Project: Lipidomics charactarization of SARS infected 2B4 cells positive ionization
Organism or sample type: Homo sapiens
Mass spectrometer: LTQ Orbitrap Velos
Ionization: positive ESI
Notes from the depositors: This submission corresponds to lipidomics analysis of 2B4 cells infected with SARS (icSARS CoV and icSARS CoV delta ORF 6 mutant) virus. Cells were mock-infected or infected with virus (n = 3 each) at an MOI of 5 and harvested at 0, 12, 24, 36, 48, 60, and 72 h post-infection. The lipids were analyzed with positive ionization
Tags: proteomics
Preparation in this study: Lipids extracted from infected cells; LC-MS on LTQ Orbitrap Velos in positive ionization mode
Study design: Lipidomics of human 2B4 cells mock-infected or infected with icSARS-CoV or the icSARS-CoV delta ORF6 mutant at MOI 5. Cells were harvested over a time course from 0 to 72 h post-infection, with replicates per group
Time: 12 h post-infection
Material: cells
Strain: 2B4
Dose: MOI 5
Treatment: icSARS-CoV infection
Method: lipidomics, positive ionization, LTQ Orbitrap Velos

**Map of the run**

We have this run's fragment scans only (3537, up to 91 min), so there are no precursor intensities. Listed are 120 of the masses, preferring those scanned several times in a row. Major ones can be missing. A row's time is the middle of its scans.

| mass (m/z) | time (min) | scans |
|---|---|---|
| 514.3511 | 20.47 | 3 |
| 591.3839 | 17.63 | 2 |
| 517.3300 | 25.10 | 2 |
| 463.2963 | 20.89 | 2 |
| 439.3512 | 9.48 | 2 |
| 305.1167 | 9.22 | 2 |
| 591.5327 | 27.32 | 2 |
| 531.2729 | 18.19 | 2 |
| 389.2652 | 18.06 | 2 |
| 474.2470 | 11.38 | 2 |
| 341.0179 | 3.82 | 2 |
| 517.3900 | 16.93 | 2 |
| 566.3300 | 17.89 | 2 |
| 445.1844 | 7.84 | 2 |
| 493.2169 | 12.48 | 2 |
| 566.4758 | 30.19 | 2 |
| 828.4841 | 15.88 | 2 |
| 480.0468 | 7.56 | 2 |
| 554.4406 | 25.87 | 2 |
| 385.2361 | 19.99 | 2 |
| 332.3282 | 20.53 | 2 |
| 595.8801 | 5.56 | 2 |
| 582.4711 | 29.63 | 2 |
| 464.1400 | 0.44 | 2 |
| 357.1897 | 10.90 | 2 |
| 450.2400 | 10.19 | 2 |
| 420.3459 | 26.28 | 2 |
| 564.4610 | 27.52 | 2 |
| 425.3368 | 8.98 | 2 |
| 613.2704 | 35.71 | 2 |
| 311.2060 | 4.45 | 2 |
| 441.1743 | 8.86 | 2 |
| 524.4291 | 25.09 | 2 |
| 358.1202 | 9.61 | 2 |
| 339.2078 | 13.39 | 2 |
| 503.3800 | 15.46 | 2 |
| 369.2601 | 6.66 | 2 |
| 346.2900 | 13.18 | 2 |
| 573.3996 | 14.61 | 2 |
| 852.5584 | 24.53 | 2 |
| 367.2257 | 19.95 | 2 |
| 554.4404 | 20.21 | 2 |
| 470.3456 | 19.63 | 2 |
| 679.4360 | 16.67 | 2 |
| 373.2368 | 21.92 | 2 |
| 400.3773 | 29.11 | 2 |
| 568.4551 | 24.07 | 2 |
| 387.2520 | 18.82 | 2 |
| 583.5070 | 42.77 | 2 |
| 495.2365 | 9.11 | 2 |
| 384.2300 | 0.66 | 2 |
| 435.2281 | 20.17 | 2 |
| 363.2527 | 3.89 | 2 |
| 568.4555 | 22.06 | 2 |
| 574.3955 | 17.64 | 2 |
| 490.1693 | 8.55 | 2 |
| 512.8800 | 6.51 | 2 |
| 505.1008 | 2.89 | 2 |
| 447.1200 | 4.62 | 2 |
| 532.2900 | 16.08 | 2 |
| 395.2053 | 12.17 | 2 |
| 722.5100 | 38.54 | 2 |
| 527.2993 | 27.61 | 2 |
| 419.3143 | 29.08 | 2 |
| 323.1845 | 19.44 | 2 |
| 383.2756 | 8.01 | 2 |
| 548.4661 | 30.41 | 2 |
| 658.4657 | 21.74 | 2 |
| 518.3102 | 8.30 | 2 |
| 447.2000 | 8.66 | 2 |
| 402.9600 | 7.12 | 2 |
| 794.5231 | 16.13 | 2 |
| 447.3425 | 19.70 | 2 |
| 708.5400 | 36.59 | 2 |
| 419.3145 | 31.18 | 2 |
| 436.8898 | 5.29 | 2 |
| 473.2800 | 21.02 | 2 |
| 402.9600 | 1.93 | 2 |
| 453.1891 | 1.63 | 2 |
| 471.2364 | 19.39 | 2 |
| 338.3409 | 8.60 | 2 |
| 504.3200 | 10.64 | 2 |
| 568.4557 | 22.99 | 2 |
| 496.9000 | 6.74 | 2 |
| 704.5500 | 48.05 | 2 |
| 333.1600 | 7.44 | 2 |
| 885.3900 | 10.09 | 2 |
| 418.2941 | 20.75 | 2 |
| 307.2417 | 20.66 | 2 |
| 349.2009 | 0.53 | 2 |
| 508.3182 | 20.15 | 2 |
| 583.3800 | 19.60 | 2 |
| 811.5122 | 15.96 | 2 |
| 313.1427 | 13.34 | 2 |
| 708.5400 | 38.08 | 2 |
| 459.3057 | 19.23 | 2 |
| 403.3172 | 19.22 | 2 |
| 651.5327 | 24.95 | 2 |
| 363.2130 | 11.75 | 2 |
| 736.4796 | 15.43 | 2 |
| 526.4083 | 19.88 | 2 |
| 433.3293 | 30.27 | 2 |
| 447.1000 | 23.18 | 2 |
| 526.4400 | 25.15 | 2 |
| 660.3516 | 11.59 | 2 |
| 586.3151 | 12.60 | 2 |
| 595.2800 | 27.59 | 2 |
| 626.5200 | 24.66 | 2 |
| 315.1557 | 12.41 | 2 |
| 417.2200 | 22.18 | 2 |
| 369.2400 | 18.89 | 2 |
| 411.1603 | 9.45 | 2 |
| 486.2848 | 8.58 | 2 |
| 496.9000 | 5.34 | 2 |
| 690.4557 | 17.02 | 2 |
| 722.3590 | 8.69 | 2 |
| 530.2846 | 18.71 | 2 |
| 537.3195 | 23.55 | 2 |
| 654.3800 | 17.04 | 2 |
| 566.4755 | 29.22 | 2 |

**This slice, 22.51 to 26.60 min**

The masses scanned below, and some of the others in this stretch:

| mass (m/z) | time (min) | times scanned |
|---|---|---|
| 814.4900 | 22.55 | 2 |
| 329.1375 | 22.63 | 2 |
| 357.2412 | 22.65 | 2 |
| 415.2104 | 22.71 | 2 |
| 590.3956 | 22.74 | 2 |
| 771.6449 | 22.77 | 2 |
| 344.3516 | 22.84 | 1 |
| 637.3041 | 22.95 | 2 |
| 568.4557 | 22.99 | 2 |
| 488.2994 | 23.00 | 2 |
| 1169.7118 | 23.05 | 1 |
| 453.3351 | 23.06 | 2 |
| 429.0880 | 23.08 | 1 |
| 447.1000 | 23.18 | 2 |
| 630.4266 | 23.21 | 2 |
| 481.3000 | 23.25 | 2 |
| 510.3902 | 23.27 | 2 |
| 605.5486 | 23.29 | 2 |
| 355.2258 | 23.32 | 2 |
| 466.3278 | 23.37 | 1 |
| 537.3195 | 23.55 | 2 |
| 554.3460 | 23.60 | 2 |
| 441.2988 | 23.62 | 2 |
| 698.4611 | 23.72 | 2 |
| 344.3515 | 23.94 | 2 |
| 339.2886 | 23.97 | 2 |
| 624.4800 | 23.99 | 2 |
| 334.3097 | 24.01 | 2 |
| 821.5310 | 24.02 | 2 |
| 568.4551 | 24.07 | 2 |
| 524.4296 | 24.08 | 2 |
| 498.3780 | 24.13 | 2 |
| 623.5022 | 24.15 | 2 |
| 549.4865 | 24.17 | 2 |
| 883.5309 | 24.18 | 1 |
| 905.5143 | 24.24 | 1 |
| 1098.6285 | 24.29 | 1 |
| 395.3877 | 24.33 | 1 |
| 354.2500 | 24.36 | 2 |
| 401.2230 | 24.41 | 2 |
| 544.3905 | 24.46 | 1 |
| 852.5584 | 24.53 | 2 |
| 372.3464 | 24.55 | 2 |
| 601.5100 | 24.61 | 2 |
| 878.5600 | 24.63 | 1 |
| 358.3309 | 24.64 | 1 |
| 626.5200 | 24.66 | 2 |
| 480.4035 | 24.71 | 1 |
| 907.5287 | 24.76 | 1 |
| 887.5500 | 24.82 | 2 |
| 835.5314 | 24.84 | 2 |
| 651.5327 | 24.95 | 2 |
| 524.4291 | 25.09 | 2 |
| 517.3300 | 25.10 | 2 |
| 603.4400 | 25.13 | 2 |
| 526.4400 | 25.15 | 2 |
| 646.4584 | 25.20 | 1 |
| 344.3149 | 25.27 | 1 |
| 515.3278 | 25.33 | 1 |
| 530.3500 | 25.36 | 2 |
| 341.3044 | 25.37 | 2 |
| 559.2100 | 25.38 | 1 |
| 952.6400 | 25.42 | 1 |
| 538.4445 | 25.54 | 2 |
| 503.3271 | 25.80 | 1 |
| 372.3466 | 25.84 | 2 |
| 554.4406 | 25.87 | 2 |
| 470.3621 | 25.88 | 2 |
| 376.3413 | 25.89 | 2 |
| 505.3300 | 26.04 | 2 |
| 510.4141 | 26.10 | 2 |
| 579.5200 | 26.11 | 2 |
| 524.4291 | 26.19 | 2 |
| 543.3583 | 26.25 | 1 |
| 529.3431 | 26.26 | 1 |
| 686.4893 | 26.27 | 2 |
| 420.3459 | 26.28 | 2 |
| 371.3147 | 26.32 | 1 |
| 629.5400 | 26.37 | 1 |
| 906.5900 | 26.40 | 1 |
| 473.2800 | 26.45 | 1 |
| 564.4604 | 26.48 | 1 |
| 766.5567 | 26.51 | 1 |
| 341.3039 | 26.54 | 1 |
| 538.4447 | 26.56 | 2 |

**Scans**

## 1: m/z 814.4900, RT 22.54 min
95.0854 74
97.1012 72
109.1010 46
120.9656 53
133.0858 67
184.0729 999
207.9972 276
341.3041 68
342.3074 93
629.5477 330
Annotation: By mass alone: 97.1012 C7H13+, 95.0854 C7H11+. No formula scored well. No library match.

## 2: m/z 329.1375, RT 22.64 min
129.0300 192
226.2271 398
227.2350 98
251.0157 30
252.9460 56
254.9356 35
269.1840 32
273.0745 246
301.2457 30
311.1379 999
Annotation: Best ion formula, uncertain: C19H21O5+. A better scan would help confirm this. Some main peaks are unassigned, so the spectrum may be mixed.

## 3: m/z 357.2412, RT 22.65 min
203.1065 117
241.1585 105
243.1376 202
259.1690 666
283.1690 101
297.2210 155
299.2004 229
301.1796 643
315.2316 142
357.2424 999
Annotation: The ion is C23H33O3+. Estimated probability 0.99.
Fragment ions: 357.2424 C23H33O3+ precursor | 315.2316 C21H31O2+ loss of C2H2O | 301.1796 C19H25O3+ loss of C4H8 | 299.2004 C20H27O2+ loss of C3H6O | 297.2210 C21H29O+ loss of C2H4O2 | 283.1690 C19H23O2+ loss of C4H10O | 259.1690 C17H23O2+ loss of C6H10O | 243.1376 C16H19O2+ | 241.1585 C17H21O+ | 203.1065 C13H15O2+

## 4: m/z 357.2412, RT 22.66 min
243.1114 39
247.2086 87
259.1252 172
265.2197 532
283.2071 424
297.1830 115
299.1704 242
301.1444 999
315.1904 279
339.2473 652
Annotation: The ion is C23H33O3+. A better scan would help confirm this. Some main peaks are unassigned, so the spectrum may be mixed.

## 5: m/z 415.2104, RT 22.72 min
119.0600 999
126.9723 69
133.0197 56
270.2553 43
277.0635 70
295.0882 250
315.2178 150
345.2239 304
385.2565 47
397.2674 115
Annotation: Best ion formula, uncertain: C24H31O6+. A better scan would help confirm this. Some main peaks are unassigned, so the spectrum may be mixed.

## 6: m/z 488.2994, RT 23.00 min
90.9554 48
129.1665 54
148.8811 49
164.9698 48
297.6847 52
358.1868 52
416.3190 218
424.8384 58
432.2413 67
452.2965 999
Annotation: Best ion formula, uncertain: C28H42NO6+. A better scan would help confirm this.

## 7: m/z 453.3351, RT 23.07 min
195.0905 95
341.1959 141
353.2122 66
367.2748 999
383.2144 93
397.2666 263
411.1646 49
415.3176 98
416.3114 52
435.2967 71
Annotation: Best ion formula, uncertain: C30H45O3+. A better scan would help confirm this. Some main peaks are unassigned, so the spectrum may be mixed.

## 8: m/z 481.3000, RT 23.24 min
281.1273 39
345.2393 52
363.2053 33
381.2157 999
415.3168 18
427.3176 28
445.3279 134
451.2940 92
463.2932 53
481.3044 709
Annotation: Formula candidates: C24H41N4O6+, score 0.21. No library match.

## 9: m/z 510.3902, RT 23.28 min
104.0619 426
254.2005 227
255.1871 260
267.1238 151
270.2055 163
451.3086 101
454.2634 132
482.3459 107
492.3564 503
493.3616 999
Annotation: The ion is C26H57NO6P+. A better scan would help confirm this. Estimated probability 0.91.
Fragment ions: 493.3616 C26H54O6P+ loss of NH3 | 270.2055 C15H28NO3+

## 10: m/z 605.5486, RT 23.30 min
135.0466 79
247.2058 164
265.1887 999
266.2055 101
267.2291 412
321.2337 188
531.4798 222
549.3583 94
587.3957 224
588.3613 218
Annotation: Best ion formula, uncertain: C39H73O4+.

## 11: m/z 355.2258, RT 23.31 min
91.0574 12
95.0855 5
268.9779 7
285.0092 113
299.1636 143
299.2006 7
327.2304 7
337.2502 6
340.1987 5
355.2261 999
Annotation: Best ion formula, uncertain: C23H31O3+. Estimated probability 0.66.
Fragment ions: 355.2261 C23H31O3+ precursor | 327.2304 C22H31O2+ loss of CO | 299.2006 C20H27O2+ loss of C3H4O | 299.1636 C19H23O3+ loss of C4H8
Structure candidates for C23H30O3 [M+H]+, most likely first: 15% 3-tert-butyl-6-hexyl-5,9-dimethylfuro[3,2-g]chromen-7-one, CCCCCCc1c(C)c2cc3c(C(C)(C)C)coc3c(C)c2oc1=O | 9% 3-tert-butyl-8-hexyl-4,9-dimethylfuro[2,3-f]chromen-7-one, CCCCCCc1c(C)c2c(cc(C)c3c(C(C)(C)C)coc32)oc1=O | 76% not listed

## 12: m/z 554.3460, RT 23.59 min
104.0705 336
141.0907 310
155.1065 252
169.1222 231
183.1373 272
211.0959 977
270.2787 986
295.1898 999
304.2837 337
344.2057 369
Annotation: By mass alone: 104.0705 C4H10NO2+. Formula candidates: C33H48NO6+, score 0.37; C26H53NO9P+, score 0.08. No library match.

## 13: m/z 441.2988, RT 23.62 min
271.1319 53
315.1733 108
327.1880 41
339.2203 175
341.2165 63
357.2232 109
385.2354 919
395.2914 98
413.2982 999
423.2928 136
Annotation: Best ion formula, uncertain: C28H41O4+.

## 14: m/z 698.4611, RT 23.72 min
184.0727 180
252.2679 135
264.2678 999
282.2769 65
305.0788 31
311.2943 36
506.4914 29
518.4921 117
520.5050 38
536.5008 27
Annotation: Formula candidates: C38H68NO8S+, score 0.14. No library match.

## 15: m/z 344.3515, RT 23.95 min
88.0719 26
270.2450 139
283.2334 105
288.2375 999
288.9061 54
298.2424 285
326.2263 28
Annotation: Best ion formula, uncertain: C21H46NO2+. A better scan would help confirm this. Some main peaks are unassigned, so the spectrum may be mixed.

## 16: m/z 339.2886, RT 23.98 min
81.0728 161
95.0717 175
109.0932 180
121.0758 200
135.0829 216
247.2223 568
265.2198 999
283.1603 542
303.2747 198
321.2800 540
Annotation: Best ion formula, uncertain: C21H39O3+. Some main peaks are unassigned, so the spectrum may be mixed.

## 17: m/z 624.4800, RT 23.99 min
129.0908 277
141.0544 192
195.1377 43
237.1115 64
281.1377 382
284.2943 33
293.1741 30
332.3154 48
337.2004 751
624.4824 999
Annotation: Formula candidates: C36H66NO7+, score 0.42. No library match.

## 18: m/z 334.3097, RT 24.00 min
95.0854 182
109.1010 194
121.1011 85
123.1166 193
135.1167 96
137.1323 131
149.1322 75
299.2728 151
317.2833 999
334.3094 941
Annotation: The ion is C22H40NO+. Estimated probability 1.00.
Fragment ions: 334.3094 C22H40NO+ precursor | 317.2833 C22H37O+ loss of NH3 | 299.2728 C22H35+ loss of H2O + NH3 | 149.1322 C11H17+ | 137.1323 C10H17+ | 135.1167 C10H15+ | 123.1166 C9H15+ | 121.1011 C9H13+ | 109.1010 C8H13+ | 95.0854 C7H11+

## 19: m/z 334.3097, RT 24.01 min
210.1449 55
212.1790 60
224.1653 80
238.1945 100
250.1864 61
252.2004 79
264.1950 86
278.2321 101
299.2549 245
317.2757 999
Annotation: The ion is C22H40NO+. A better scan would help confirm this. Some main peaks are unassigned, so the spectrum may be mixed.

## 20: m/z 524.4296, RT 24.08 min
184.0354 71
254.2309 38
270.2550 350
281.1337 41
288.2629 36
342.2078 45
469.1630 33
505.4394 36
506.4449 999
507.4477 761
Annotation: Best ion formula, uncertain: C31H58NO5+. A better scan would help confirm this.

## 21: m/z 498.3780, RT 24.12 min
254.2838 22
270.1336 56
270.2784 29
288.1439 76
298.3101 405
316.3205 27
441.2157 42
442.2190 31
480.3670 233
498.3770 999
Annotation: Level 4: C28H51NO6 | [M+H]+.
Fragment ions: 498.3770 C28H52NO6+ precursor | 480.3670 C28H50NO5+ loss of H2O | 316.3205 C19H42NO2+ | 298.3101 C19H40NO+ | 288.1439 C13H22NO6+ | 270.2784 C17H36NO+ | 270.1336 C13H20NO5+ | 254.2838 C17H36N+

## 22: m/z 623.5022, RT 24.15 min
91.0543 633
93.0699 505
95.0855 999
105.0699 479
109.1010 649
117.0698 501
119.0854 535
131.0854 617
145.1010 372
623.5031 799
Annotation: The ion is C41H67O4+. Estimated probability 0.98. Likely class: Glycerolipids.
Fragment ions: 623.5031 C41H67O4+ precursor | 145.1010 C11H13+ | 131.0854 C10H11+ | 119.0854 C9H11+ | 117.0698 C9H9+ | 109.1010 C8H13+ | 105.0699 C8H9+ | 95.0855 C7H11+ | 93.0699 C7H9+ | 91.0543 C7H7+

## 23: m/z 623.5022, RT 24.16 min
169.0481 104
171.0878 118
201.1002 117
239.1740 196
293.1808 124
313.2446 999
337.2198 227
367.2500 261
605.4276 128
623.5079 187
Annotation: The ion is C41H67O4+. A better scan would help confirm this. Some main peaks are unassigned, so the spectrum may be mixed.

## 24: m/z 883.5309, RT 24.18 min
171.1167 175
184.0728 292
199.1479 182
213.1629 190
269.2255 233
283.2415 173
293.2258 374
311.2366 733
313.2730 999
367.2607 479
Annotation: Lipid PI 38:6 (C47H79O13P, [M+H]+); chains and positions are not fixed. Estimated probability 0.93.
Fragment ions: 313.2730 C19H37O3+ | 311.2366 C22H31O+ | 293.2258 C22H29+ | 283.2415 C21H31+ | 269.2255 C20H29+ | 213.1629 C16H21+ | 199.1479 C15H19+ | 171.1167 C13H15+

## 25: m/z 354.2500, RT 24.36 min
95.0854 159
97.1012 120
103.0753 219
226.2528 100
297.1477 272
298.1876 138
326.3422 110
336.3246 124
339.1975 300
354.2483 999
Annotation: Losses from the precursor: C4H8 to 298.1876. By mass alone: 97.1012 C7H13+, 95.0854 C7H11+. No formula scored well. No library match.

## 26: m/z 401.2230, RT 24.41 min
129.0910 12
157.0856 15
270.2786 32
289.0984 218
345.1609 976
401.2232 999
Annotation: Losses from the precursor: C4H8 to 345.1609. Formula candidates: C24H34O3P+, score 0.18; C14H33N4O9+, score 0.10. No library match.

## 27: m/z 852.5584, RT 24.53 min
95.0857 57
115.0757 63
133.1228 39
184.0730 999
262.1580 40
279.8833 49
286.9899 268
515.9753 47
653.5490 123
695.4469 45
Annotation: Best ion formula, uncertain: C43H83NO13P+. A better scan would help confirm this. Estimated probability 0.67.
Fragment ions: 695.4469 C35H68O11P+ | 653.5490 C36H78O7P+ | 184.0730 C5H15NO4P+ | 115.0757 C6H11O2+ | 95.0857 C7H11+

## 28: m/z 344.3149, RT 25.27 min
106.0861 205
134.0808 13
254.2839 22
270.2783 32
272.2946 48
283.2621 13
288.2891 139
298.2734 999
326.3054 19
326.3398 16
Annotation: Likely formula C20H41NO3 ([M+H]+, ion C20H42NO3+). Estimated probability 0.92.
Fragment ions: 298.2734 C18H36NO2+ loss of C2H6O | 288.2891 C17H38NO2+ loss of C3H4O | 272.2946 C17H38NO+ loss of C3H4O2 | 106.0861 C4H12NO2+
Structure candidates for C20H41NO3 [M+H]+, most likely first: 17% CCCCCCCCCCCCCCCCNC(C(=O)O)C(C)O | 83% not listed

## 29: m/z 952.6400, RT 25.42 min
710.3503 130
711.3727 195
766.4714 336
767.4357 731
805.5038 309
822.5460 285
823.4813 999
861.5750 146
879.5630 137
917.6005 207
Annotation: Losses from the precursor: H2O + NH3 to 917.6005, C3H9NO2 to 861.5750. No formula scored well. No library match.

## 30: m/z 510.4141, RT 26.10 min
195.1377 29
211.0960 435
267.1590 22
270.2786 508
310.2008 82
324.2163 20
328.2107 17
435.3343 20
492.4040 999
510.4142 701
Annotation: The ion is C30H56NO5+. Estimated probability 0.98.
Fragment ions: 510.4142 C30H56NO5+ precursor | 492.4040 C30H54NO4+ loss of H2O | 310.2008 C17H28NO4+ | 270.2786 C17H36NO+ | 211.0960 C11H15O4+

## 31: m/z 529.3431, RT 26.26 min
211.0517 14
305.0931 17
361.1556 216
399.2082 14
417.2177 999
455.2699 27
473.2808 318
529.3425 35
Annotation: Best ion formula, uncertain: C32H50O4P+. Estimated probability 0.52.
Fragment ions: 529.3425 C32H50O4P+ precursor | 473.2808 C28H42O4P+ loss of C4H8 | 417.2177 C24H34O4P+ | 361.1556 C20H26O4P+

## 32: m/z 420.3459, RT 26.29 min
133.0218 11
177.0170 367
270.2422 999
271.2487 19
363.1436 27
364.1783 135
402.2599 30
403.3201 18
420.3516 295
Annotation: Best ion formula, uncertain: C26H46NO3+. Estimated probability 0.80.
Fragment ions: 420.3516 C26H46NO3+ precursor | 270.2422 C16H32NO2+

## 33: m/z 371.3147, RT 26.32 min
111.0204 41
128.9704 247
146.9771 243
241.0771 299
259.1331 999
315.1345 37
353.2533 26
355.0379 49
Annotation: The ion is C22H43O4+. A better scan would help confirm this. Some main peaks are unassigned, so the spectrum may be mixed.

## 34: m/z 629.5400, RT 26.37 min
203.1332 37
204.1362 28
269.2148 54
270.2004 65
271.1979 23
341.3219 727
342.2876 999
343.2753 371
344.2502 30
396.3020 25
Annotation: Best ion formula, uncertain: C41H71O4+. The selected precursor is its M+2 isotope peak.

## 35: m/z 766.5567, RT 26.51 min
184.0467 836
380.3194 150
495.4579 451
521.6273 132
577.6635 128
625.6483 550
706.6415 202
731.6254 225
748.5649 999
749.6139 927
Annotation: Best ion formula, uncertain: C40H81NO10P+. Some main peaks are unassigned, so the spectrum may be mixed.

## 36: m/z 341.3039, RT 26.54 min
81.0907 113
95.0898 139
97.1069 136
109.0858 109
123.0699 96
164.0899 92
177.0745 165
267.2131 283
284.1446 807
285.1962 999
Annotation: Best ion formula, uncertain: C21H41O3+. A better scan would help confirm this. Some main peaks are unassigned, so the spectrum may be mixed.

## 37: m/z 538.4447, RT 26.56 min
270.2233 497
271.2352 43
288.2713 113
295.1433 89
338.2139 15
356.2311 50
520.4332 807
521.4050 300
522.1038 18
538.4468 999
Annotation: Best ion formula, uncertain: C32H60NO5+. A better scan would help confirm this.

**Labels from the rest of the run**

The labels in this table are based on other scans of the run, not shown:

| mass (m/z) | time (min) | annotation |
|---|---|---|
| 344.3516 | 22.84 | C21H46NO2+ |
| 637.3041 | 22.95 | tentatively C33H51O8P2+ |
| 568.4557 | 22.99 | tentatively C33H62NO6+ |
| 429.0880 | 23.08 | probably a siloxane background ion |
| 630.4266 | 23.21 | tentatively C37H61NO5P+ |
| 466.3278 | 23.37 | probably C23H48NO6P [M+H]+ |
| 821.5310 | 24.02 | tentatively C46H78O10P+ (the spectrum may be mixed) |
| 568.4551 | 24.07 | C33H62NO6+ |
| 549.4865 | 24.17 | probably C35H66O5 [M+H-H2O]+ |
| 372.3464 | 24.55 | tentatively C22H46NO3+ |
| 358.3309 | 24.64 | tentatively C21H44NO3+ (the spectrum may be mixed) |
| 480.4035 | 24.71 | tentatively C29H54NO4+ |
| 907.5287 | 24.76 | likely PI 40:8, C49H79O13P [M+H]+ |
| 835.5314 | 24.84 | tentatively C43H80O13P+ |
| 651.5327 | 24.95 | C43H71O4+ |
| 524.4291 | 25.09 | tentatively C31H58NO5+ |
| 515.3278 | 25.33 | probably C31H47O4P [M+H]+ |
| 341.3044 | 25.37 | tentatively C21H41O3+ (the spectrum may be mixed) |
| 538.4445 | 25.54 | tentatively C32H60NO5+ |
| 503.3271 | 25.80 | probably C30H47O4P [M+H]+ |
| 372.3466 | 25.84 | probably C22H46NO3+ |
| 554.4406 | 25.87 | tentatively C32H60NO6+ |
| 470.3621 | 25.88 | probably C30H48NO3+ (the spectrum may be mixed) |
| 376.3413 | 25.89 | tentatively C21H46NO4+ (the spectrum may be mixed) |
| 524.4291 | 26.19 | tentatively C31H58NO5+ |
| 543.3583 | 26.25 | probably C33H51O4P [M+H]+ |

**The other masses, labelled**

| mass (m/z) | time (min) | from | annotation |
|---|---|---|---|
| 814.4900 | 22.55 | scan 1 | unlabelled |
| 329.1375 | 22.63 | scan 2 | tentatively C19H21O5+ (the spectrum may be mixed) |
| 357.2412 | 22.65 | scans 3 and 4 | C23H33O3+ |
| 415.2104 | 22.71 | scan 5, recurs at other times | tentatively C24H31O6+ (the spectrum may be mixed) (perhaps background, or a peak's tail) |
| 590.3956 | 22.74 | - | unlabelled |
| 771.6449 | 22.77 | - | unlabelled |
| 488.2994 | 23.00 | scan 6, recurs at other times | tentatively C28H42NO6+ (perhaps background, or a peak's tail) |
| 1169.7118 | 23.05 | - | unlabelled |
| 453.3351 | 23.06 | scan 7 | tentatively C30H45O3+ (the spectrum may be mixed) |
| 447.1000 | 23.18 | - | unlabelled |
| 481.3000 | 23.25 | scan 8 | unlabelled |
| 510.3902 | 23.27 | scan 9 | probably C26H57NO6P+ |
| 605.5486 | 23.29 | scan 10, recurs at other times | tentatively C39H73O4+ (perhaps background, or a peak's tail) |
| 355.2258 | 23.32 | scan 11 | tentatively C23H31O3+ |
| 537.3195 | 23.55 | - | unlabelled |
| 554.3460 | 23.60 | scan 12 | unlabelled |
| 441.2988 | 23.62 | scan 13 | tentatively C28H41O4+ |
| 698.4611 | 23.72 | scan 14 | unlabelled |
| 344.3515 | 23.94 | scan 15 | tentatively C21H46NO2+ (the spectrum may be mixed) |
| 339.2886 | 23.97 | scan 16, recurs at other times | tentatively C21H39O3+ (the spectrum may be mixed) (perhaps background, or a peak's tail) |
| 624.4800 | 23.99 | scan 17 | unlabelled |
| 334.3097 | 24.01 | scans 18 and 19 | C22H40NO+ |
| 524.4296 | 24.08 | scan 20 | tentatively C31H58NO5+ |
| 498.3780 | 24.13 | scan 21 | probably C28H51NO6 [M+H]+ |
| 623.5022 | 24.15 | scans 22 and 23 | C41H67O4+ |
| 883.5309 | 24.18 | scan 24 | PI 38:6, C47H79O13P [M+H]+ |
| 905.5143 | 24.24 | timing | probably [M+Na]+ of the molecule that gives 883.5309 (PI 38:6) |
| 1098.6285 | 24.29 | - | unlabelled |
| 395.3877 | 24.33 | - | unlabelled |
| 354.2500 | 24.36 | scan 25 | unlabelled |
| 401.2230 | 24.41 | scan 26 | unlabelled |
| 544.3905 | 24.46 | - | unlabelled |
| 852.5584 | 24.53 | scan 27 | tentatively C43H83NO13P+ |
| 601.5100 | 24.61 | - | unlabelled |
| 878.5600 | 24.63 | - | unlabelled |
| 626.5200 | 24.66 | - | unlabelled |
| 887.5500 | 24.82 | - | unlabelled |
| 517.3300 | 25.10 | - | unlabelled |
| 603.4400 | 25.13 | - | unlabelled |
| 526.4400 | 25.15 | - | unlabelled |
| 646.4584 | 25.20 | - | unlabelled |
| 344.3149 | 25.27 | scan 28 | probably C20H41NO3 [M+H]+ |
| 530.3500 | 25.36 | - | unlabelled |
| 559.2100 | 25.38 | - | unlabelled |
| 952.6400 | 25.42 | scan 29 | unlabelled |
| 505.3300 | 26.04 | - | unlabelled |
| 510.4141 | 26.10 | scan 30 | C30H56NO5+ |
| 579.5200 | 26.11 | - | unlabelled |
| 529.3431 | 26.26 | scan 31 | tentatively C32H50O4P+ |
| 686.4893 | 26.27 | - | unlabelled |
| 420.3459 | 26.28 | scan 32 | tentatively C26H46NO3+ |
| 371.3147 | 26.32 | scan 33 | probably C22H43O4+ (the spectrum may be mixed) |
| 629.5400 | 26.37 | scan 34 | perhaps an isotope peak of C41H71O4+ |
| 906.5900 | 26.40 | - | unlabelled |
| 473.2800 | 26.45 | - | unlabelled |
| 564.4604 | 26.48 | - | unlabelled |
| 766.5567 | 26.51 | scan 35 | tentatively C40H81NO10P+ (the spectrum may be mixed) |
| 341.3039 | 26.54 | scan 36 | tentatively C21H41O3+ (the spectrum may be mixed) |
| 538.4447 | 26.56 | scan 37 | tentatively C32H60NO5+ |

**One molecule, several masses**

- At 24.18 min, 2 masses probably come from one molecule, PI 38:6 (C47H79O13P): 883.5309 [M+H]+ and 905.5143 [M+Na]+.